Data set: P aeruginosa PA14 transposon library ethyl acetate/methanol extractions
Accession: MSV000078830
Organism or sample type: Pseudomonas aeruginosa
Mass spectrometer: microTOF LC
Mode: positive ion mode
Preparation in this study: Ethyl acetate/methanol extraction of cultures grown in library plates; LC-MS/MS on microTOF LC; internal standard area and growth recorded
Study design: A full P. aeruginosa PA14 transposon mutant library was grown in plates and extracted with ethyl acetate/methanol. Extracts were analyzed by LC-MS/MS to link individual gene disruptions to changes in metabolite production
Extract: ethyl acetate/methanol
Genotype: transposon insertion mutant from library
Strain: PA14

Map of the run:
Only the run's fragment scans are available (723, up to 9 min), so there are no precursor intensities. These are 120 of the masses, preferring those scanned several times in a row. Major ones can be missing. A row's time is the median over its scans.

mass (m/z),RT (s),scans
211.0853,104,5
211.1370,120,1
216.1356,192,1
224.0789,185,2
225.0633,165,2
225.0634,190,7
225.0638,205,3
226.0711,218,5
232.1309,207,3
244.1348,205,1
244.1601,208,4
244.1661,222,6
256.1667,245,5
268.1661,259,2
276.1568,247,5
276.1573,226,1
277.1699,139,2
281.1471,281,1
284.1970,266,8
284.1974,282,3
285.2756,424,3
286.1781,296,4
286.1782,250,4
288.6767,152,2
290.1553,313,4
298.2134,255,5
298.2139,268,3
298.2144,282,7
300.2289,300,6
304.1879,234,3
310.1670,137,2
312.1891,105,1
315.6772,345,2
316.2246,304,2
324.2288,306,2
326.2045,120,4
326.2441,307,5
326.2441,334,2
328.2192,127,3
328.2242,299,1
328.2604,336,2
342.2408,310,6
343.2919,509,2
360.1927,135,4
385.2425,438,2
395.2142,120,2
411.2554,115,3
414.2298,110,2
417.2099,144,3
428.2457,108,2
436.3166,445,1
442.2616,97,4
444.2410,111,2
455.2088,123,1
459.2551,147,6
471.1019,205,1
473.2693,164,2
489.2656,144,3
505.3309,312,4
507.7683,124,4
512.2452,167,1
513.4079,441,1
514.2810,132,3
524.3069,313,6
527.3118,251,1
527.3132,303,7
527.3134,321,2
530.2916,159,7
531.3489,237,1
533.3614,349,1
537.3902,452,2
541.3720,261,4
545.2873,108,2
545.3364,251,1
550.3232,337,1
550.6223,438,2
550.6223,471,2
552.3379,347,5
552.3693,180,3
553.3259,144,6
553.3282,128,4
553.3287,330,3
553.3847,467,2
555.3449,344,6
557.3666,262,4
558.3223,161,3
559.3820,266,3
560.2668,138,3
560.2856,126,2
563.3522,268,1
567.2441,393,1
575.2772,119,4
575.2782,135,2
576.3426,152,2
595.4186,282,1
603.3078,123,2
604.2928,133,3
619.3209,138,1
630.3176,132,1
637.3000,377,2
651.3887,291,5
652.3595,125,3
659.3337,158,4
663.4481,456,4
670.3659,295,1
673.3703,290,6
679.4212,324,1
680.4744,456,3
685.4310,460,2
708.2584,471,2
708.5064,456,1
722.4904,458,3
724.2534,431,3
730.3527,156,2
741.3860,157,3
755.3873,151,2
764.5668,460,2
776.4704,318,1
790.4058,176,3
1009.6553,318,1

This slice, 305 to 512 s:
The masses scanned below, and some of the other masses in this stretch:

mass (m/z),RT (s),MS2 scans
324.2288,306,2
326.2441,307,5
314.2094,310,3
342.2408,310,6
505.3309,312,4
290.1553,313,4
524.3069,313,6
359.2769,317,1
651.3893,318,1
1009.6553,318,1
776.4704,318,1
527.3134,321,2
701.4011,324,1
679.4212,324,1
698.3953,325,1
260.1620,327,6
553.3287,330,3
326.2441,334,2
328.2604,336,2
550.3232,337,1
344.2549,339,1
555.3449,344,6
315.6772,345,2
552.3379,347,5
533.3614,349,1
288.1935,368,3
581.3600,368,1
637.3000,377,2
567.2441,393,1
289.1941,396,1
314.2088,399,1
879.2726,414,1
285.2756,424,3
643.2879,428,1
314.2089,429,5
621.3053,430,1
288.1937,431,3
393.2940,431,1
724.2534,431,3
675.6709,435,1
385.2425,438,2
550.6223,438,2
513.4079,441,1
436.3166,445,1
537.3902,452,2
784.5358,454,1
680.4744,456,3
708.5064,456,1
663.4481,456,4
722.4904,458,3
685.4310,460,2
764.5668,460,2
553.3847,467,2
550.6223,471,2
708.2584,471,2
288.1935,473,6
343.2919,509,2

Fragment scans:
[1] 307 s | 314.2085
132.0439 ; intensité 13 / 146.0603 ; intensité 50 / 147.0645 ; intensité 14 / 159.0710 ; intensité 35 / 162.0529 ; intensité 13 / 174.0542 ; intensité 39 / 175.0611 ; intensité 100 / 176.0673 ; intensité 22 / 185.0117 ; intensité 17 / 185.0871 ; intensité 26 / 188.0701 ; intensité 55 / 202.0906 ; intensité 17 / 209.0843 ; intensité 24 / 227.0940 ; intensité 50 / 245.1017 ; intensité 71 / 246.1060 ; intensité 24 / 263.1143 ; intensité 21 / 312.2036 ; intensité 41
Ion formula probably C20H28NO2+.

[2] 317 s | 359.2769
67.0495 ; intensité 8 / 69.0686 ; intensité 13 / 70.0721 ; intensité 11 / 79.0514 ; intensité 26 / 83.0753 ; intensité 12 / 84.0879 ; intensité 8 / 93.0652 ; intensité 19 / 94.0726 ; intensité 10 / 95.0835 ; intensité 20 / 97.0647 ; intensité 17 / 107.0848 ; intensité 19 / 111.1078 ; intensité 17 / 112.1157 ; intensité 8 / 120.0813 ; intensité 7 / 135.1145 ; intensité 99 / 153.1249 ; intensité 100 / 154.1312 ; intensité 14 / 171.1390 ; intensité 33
Ion formula probably C20H39O5+. A better scan would help confirm this. Much of the strong signal is not assigned to this ion.

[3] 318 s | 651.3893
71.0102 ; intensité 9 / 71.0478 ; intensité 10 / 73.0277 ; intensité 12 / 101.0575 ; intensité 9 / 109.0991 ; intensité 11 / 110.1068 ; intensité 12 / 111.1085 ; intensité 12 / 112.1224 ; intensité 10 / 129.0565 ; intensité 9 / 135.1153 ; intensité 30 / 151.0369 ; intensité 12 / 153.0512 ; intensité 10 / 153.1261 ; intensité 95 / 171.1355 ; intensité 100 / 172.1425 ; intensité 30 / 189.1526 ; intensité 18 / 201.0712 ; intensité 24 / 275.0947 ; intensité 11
Composition C32H59O13+; not identified further. Much of the strong signal is not assigned to this ion.

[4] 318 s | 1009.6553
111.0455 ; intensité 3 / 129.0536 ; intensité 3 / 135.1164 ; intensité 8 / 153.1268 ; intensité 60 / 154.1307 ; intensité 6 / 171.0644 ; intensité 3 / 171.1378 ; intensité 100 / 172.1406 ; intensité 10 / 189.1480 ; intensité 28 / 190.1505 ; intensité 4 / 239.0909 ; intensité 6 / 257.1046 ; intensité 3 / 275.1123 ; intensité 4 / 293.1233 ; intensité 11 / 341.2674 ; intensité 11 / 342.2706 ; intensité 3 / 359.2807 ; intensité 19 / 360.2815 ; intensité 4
Ion formula probably C52H97O18+. Estimated probability 0.71.
Peaks:
- m/z 135.1164 C10H15+
- m/z 153.1268 C10H17O+
- m/z 171.1378 C10H19O2+
- m/z 189.1480 C10H21O3+
- m/z 239.0909 C12H15O5+
- m/z 275.1123 C12H19O7+
- m/z 293.1233 C12H21O8+
- m/z 341.2674 C20H37O4+
- m/z 359.2807 C20H39O5+

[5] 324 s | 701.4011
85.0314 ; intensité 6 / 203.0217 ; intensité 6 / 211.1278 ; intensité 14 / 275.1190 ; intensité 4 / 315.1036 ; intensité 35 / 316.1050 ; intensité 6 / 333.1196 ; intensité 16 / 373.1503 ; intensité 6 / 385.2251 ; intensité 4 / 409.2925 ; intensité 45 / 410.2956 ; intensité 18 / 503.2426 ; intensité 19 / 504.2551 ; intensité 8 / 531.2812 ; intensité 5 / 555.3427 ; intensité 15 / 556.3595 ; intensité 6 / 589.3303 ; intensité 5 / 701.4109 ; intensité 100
Ion formula probably C34H60NaO13+. What was isolated is the M+2 isotope of that ion. Estimated probability 0.61.

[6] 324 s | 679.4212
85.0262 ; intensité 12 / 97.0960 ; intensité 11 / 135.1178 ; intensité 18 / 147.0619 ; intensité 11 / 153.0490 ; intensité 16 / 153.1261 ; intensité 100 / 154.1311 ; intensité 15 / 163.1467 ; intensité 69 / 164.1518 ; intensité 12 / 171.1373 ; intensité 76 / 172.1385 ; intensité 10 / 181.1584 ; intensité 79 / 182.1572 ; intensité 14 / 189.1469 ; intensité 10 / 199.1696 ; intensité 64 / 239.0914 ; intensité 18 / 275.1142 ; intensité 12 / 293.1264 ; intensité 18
[M+H]+ of C34H62O13; a weak lead is CCCCCCCCCC(CC(=O)OC(CCCCCCC)CC(=O)O)OC1OC(C)C(O)C(O)C1OC1OC(C)C(O)C(O)C1O or something close to it. Estimated probability 0.52.
Peaks:
- m/z 135.1178 C10H15+
- m/z 153.1261 C10H17O+
- m/z 163.1467 C12H19+
- m/z 171.1373 C10H19O2+
- m/z 181.1584 C12H21O+
- m/z 189.1469 C10H21O3+
- m/z 199.1696 C12H23O2+
- m/z 239.0914 C12H15O5+
- m/z 275.1142 C12H19O7+
- m/z 293.1264 C12H21O8+
Ranked candidates for C34H62O13 [M+H]+:
- CCCCCCCCCC(CC(=O)OC(CCCCCCC)CC(=O)O)OC1OC(C)C(O)C(O)C1OC1OC(C)C(O)C(O)C1O: 0.18
- CCCCCCCCCC(CC(=O)O)OC(=O)CC(CCCCCCC)OC1OC(C)C(O)C(O)C1OC1OC(C)C(O)C(O)C1O: 0.14
- none of these: 0.68

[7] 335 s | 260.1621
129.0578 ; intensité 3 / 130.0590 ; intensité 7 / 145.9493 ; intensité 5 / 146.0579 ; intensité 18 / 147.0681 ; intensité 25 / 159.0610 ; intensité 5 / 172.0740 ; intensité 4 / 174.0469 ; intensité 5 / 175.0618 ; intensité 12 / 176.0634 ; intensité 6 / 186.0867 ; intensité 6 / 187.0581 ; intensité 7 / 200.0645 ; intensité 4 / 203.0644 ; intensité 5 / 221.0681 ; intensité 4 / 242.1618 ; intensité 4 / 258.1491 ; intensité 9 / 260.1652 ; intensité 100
Ion formula probably C16H22NO2+.

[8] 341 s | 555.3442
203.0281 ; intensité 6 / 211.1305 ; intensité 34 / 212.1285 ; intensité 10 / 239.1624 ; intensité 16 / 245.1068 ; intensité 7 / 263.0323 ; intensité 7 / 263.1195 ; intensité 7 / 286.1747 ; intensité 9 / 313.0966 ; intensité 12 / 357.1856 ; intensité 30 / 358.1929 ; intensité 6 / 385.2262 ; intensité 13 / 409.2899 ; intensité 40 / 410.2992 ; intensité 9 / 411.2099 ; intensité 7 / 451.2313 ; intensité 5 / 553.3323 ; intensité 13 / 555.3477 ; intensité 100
Ion formula probably C28H50NaO9+. What was isolated is the M+2 isotope of that ion. Estimated probability 0.55.

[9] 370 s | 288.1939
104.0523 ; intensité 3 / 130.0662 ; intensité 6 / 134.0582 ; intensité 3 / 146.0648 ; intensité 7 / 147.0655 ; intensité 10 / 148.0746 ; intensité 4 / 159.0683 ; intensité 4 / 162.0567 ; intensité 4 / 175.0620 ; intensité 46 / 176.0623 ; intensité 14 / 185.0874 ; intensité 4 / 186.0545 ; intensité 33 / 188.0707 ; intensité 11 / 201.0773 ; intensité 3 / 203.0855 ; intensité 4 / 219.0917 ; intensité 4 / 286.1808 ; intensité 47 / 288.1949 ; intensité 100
Composition C18H26NO2+; not identified further.

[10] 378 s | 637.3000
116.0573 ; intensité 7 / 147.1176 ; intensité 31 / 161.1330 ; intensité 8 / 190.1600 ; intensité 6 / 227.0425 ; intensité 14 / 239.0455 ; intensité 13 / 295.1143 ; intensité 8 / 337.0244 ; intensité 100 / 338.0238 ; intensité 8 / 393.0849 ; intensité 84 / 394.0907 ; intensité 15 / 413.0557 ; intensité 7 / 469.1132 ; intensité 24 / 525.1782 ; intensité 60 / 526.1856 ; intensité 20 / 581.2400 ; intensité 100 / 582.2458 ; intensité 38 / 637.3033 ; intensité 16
Ion formula probably C33H51O8P2+. Estimated probability 0.58.
Peaks:
- m/z 147.1176 C11H15+
- m/z 161.1330 C12H17+
- m/z 393.0849 C15H23O8P2+
- m/z 413.0557 C17H19O8P2+
- m/z 469.1132 C21H27O8P2+
- m/z 525.1782 C25H35O8P2+
- m/z 581.2400 C29H43O8P2+
- m/z 637.3033 C33H51O8P2+ (precursor)
Ranked candidates for C33H50O8P2 [M+H]+:
- CC(C)(C)c1ccc(OP2(=O)OCC3(CO2)COP(=O)(Oc2ccc(C(C)(C)C)cc2C(C)(C)C)OC3)c(C(C)(C)C)c1: 0.47
- none of these: 0.53

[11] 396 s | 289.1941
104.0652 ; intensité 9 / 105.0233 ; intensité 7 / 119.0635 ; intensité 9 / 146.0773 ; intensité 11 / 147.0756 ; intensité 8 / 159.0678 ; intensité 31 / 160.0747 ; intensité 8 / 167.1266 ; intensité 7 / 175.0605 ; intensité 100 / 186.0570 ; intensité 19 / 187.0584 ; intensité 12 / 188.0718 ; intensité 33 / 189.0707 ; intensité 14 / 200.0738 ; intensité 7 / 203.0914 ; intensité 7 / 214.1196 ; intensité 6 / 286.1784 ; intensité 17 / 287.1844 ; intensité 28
Ion formula probably C17H25N2O2+. A better scan would help confirm this.

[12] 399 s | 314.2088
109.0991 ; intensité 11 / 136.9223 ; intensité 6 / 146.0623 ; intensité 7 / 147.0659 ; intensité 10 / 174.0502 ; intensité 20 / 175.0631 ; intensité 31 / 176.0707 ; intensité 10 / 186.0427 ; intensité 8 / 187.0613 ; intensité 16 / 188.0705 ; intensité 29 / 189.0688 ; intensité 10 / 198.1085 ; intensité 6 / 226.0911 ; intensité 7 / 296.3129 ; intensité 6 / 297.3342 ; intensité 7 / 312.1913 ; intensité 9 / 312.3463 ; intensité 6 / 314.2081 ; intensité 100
Ion formula probably C20H28NO2+.

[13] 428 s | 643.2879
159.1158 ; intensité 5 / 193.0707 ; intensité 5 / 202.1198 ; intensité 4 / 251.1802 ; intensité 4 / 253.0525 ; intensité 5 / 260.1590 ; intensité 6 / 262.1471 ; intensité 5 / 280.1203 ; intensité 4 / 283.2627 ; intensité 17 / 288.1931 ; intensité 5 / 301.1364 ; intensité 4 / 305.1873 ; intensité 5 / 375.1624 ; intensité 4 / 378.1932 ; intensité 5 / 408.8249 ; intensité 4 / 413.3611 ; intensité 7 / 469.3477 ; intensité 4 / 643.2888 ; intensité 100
Ion C33H50NaO7P2+, likely [M+Na]+ of C33H50O7P2; structure open. Another ion of the same compound would help confirm this. Estimated probability 0.74.
Peaks:
- m/z 251.1802 C19H23+
- m/z 283.2627 C18H35O2+
- m/z 643.2888 C33H50NaO7P2+ (precursor)

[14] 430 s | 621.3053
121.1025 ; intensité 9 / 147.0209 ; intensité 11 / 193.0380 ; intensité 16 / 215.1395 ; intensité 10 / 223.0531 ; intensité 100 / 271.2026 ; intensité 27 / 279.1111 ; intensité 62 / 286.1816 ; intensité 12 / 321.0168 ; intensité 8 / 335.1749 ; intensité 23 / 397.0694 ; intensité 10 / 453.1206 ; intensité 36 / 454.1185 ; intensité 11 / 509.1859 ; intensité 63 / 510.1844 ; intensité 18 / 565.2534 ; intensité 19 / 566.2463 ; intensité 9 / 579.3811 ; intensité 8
Elutes with scan 13, and the two masses fit one molecule, C33H50O7P2, as [M+Na]+ there and [M+H]+ here. That would make the ion C33H51O7P2+.
Peaks:
- m/z 121.1025 C9H13+
- m/z 147.0209 C5H8O3P+
- m/z 193.0380 C3H15O5P2+
- m/z 271.2026 C19H27O+
- m/z 453.1206 C21H27O7P2+
- m/z 509.1859 C25H35O7P2+
- m/z 565.2534 C29H43O7P2+
Ranked candidates for C33H50O7P2 [M+H]+:
- CC(C)(C)c1ccc(OP2OCC3(CO2)COP(=O)(Oc2ccc(C(C)(C)C)cc2C(C)(C)C)OC3)c(C(C)(C)C)c1: 0.13
- none of these: 0.87

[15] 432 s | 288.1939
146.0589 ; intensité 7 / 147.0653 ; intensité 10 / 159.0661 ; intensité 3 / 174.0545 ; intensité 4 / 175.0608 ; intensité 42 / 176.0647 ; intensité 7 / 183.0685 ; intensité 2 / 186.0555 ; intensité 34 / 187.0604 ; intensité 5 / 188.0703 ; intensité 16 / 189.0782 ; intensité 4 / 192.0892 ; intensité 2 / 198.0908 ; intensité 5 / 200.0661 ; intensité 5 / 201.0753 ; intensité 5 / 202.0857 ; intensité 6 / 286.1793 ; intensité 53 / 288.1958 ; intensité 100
Ion formula probably C18H26NO2+.

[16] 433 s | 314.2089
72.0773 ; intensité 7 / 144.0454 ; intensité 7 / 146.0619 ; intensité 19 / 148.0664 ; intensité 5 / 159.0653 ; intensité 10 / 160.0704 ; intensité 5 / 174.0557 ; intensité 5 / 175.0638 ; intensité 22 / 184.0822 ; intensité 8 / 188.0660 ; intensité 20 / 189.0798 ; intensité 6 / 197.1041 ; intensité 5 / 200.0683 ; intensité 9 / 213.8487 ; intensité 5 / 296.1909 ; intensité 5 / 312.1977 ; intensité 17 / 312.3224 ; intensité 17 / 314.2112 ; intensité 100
Ion formula probably C20H28NO2+.

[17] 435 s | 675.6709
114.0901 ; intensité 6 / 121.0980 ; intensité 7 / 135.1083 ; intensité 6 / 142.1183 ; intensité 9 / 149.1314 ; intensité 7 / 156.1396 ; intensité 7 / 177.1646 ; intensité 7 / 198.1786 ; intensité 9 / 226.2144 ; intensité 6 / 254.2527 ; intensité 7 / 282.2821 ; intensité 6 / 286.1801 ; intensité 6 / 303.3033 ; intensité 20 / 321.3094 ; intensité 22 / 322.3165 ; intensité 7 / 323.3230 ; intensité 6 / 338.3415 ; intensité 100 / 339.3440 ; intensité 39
Composition C44H87N2O2+; not identified further. Estimated probability 0.99.
Peaks:
- m/z 114.0901 C6H12NO+
- m/z 121.0980 C4H13N2O2+
- m/z 149.1314 C11H17+
- m/z 156.1396 C9H18NO+
- m/z 177.1646 C13H21+
- m/z 226.2144 C14H28NO+
- m/z 282.2821 C18H36NO+
- m/z 338.3415 C22H44NO+

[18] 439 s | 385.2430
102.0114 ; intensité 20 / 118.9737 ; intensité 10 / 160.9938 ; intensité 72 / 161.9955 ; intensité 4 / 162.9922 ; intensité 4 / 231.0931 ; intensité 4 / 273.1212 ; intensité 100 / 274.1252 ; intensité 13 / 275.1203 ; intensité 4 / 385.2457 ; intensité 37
Ion C19H37N4S2+, likely [M+H]+ of C19H36N4S2; structure open. Estimated probability 0.98.
Peaks:
- m/z 118.9737 C2H3N2S2+
- m/z 273.1212 C11H21N4S2+
- m/z 385.2457 C19H37N4S2+ (precursor)
Ranked candidates for C19H36N4S2 [M+H]+:
- 4,6-bis(octylsulfanyl)-1,3,5-triazin-2-amine, CCCCCCCCSc1nc(N)nc(SCCCCCCCC)n1: 0.37
- 6-(dioctylamino)-1H-1,3,5-triazine-2,4-dithione, CCCCCCCCN(CCCCCCCC)c1nc(=S)[nH]c(=S)[nH]1: 0.11
- 6-[bis(2-ethylhexyl)amino]-1H-1,3,5-triazine-2,4-dithione, CCCCC(CC)CN(CC(CC)CCCC)c1nc(=S)[nH]c(=S)[nH]1: 0.08
- CCCCC(CC)CSc1nc(N)nc(SCC(CC)CCCC)n1 (in silico): 0.06
- none of these: 0.38

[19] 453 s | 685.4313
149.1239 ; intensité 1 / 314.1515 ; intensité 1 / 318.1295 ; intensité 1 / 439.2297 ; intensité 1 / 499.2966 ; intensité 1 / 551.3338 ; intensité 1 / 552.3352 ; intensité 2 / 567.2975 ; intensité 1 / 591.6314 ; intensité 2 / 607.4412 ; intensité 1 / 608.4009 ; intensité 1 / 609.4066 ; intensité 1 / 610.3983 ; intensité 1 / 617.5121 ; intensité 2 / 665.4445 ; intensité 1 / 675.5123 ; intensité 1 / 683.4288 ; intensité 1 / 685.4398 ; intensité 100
Ion formula probably C42H63NaO4P+. Another ion of the same compound would help confirm this.

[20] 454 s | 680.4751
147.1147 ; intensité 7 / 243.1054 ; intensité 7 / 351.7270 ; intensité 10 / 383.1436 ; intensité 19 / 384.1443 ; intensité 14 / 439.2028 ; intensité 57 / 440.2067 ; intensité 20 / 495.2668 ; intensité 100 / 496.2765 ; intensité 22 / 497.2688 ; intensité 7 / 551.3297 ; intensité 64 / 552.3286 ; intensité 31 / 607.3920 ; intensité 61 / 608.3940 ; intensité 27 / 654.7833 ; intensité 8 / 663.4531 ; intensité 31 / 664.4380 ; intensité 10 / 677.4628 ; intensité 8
Composition C42H67NO4P+; not identified further. Estimated probability 0.94.
Peaks:
- m/z 383.1436 C22H24O4P+
- m/z 439.2028 C26H32O4P+
- m/z 495.2668 C30H40O4P+
- m/z 551.3297 C34H48O4P+
- m/z 552.3286 C33H47NO4P+
- m/z 607.3920 C38H56O4P+
- m/z 663.4531 C42H64O4P+

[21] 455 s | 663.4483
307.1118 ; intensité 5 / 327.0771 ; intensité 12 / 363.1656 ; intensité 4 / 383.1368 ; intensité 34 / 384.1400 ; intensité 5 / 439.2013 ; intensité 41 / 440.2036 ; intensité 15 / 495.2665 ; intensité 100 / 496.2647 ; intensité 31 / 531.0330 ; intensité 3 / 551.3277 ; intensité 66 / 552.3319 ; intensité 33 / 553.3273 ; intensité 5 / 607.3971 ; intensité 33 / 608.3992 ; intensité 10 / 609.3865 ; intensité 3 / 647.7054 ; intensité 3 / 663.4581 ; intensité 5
Likely Tris(2,4-di-tert-butylphenyl)phosphate, CC(C)(C)c1ccc(OP(=O)(Oc2ccc(C(C)(C)C)cc2C(C)(C)C)Oc2ccc(C(C)(C)C)cc2C(C)(C)C)c(C(C)(C)C)c1 (C42H63O4P, [M+H]+). Estimated probability 0.83.
Peaks:
- m/z 383.1368 C22H24O4P+
- m/z 439.2013 C26H32O4P+
- m/z 495.2665 C30H40O4P+
- m/z 551.3277 C34H48O4P+
- m/z 607.3971 C38H56O4P+
- m/z 663.4581 C42H64O4P+ (precursor)
Ranked candidates for C42H63O4P [M+H]+:
- Tris(2,4-di-tert-butylphenyl)phosphate, CC(C)(C)c1ccc(OP(=O)(Oc2ccc(C(C)(C)C)cc2C(C)(C)C)Oc2ccc(C(C)(C)C)cc2C(C)(C)C)c(C(C)(C)C)c1: 0.83
- none of these: 0.17

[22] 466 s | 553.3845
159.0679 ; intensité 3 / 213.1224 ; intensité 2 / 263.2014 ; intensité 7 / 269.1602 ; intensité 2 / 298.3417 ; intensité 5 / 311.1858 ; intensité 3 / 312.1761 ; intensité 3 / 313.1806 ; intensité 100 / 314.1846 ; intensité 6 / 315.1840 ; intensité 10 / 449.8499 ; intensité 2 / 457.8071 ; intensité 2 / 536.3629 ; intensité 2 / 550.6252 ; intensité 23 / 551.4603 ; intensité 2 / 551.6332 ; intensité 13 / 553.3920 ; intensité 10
Ion formula probably C30H58NaO5S+. Estimated probability 0.71.
Ranked candidates for C30H58O5S [M+Na]+:
- Didodecyl 3,3'-sulphinylbispropionate, CCCCCCCCCCCCOC(=O)CC[S+]([O-])CCC(=O)OCCCCCCCCCCCC: 0.37
- none of these: 0.63

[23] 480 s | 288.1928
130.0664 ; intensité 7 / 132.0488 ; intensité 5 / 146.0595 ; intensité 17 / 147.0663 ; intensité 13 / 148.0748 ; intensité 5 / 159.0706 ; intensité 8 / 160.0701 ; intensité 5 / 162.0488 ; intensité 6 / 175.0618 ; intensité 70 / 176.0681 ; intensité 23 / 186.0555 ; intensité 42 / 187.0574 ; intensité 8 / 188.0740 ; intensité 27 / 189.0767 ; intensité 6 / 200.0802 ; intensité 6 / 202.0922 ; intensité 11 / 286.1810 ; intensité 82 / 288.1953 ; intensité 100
Ion formula probably C18H26NO2+.

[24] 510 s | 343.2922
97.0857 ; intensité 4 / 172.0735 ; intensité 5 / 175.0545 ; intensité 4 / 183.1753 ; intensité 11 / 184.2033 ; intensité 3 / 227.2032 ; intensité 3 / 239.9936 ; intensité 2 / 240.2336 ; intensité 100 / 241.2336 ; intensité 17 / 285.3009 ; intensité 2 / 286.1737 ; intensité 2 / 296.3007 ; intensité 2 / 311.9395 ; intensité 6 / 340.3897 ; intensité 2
Composition C19H39N2O3+; not identified further. Estimated probability 1.00. Class: Carboxylic acids and derivatives.
Peaks:
- m/z 183.1753 C12H23O+
- m/z 240.2336 C15H30NO+

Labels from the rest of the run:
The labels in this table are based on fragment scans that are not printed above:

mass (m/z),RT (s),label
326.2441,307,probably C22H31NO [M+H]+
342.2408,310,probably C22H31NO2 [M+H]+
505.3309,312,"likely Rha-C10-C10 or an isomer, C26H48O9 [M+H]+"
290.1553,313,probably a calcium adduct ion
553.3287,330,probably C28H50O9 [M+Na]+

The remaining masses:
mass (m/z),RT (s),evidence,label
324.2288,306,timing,probably [M+H-H2O]+ of the molecule that gives 342.2408 (C22H31NO2)
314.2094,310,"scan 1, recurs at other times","tentatively C20H28NO2+ (perhaps background, or a peak's tail)"
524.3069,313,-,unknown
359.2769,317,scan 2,tentatively C20H39O5+ (the spectrum may be mixed)
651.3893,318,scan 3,probably C32H59O13+ (the spectrum may be mixed)
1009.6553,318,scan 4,tentatively C52H97O18+
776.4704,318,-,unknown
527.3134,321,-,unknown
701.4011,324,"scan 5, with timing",probably [M+Na]+ of the molecule that gives 679.4212 (C34H62O13)
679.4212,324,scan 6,"tentatively CCCCCCCCCC(CC(=O)OC(CCCCCCC)CC(=O)O)OC1OC(C)C(O)C(O)C1OC1OC(C)C(O)C(O)C1O or an isomer, C34H62O13 [M+H]+"
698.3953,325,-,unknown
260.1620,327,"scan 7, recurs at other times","tentatively C16H22NO2+ (perhaps background, or a peak's tail)"
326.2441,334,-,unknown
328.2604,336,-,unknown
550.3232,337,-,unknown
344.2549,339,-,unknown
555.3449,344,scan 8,perhaps an isotope peak of C28H50NaO9+
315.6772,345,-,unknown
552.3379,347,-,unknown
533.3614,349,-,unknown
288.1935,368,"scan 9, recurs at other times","probably C18H26NO2+ (perhaps background, or a peak's tail)"
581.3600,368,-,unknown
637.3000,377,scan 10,tentatively C33H51O8P2+
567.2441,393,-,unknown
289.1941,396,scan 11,tentatively C17H25N2O2+
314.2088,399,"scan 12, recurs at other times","tentatively C20H28NO2+ (perhaps background, or a peak's tail)"
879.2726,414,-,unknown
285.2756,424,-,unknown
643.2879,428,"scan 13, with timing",probably [M+Na]+ of the molecule that gives 621.3053 (C33H50O7P2)
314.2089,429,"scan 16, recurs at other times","tentatively C20H28NO2+ (perhaps background, or a peak's tail)"
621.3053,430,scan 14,probably C33H50O7P2 [M+H]+
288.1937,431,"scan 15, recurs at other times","tentatively C18H26NO2+ (perhaps background, or a peak's tail)"
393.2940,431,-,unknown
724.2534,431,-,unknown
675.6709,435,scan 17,C44H87N2O2+
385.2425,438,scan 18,probably C19H36N4S2 [M+H]+
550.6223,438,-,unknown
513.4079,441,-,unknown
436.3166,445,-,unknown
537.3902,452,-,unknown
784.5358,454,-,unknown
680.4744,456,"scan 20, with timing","probably [M+NH4]+ of the molecule that gives 663.4481 (likely Tris(2,4-di-tert-butylphenyl)phosphate), usually a lab contaminant"
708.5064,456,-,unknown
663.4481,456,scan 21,"likely Tris(2,4-di-tert-butylphenyl)phosphate, C42H63O4P [M+H]+, usually a lab contaminant"
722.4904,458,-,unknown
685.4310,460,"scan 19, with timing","probably [M+Na]+ of the molecule that gives 663.4481 (likely Tris(2,4-di-tert-butylphenyl)phosphate), usually a lab contaminant"
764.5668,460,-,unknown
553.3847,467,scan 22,tentatively C30H58NaO5S+
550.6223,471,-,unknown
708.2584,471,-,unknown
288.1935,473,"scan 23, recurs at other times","tentatively C18H26NO2+ (perhaps background, or a peak's tail)"
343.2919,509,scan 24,C19H39N2O3+

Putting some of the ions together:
- At 310 s, 2 masses probably come from one molecule, C22H31NO2: 342.2408 [M+H]+ and 324.2288 [M+H-H2O]+.
- At 324 s, 2 masses probably come from one molecule, tentatively CCCCCCCCCC(CC(=O)OC(CCCCCCC)CC(=O)O)OC1OC(C)C(O)C(O)C1OC1OC(C)C(O)C(O)C1O or an isomer (C34H62O13): 679.4212 [M+H]+ and 701.4011 [M+Na]+.
- At 430 s, 2 masses probably come from one molecule, C33H50O7P2: 621.3053 [M+H]+ and 643.2879 [M+Na]+.
- At 456 s, 3 masses probably come from one molecule, likely Tris(2,4-di-tert-butylphenyl)phosphate (C42H63O4P), usually a lab contaminant: 663.4481 [M+H]+, 685.4310 [M+Na]+ and 680.4744 [M+NH4]+.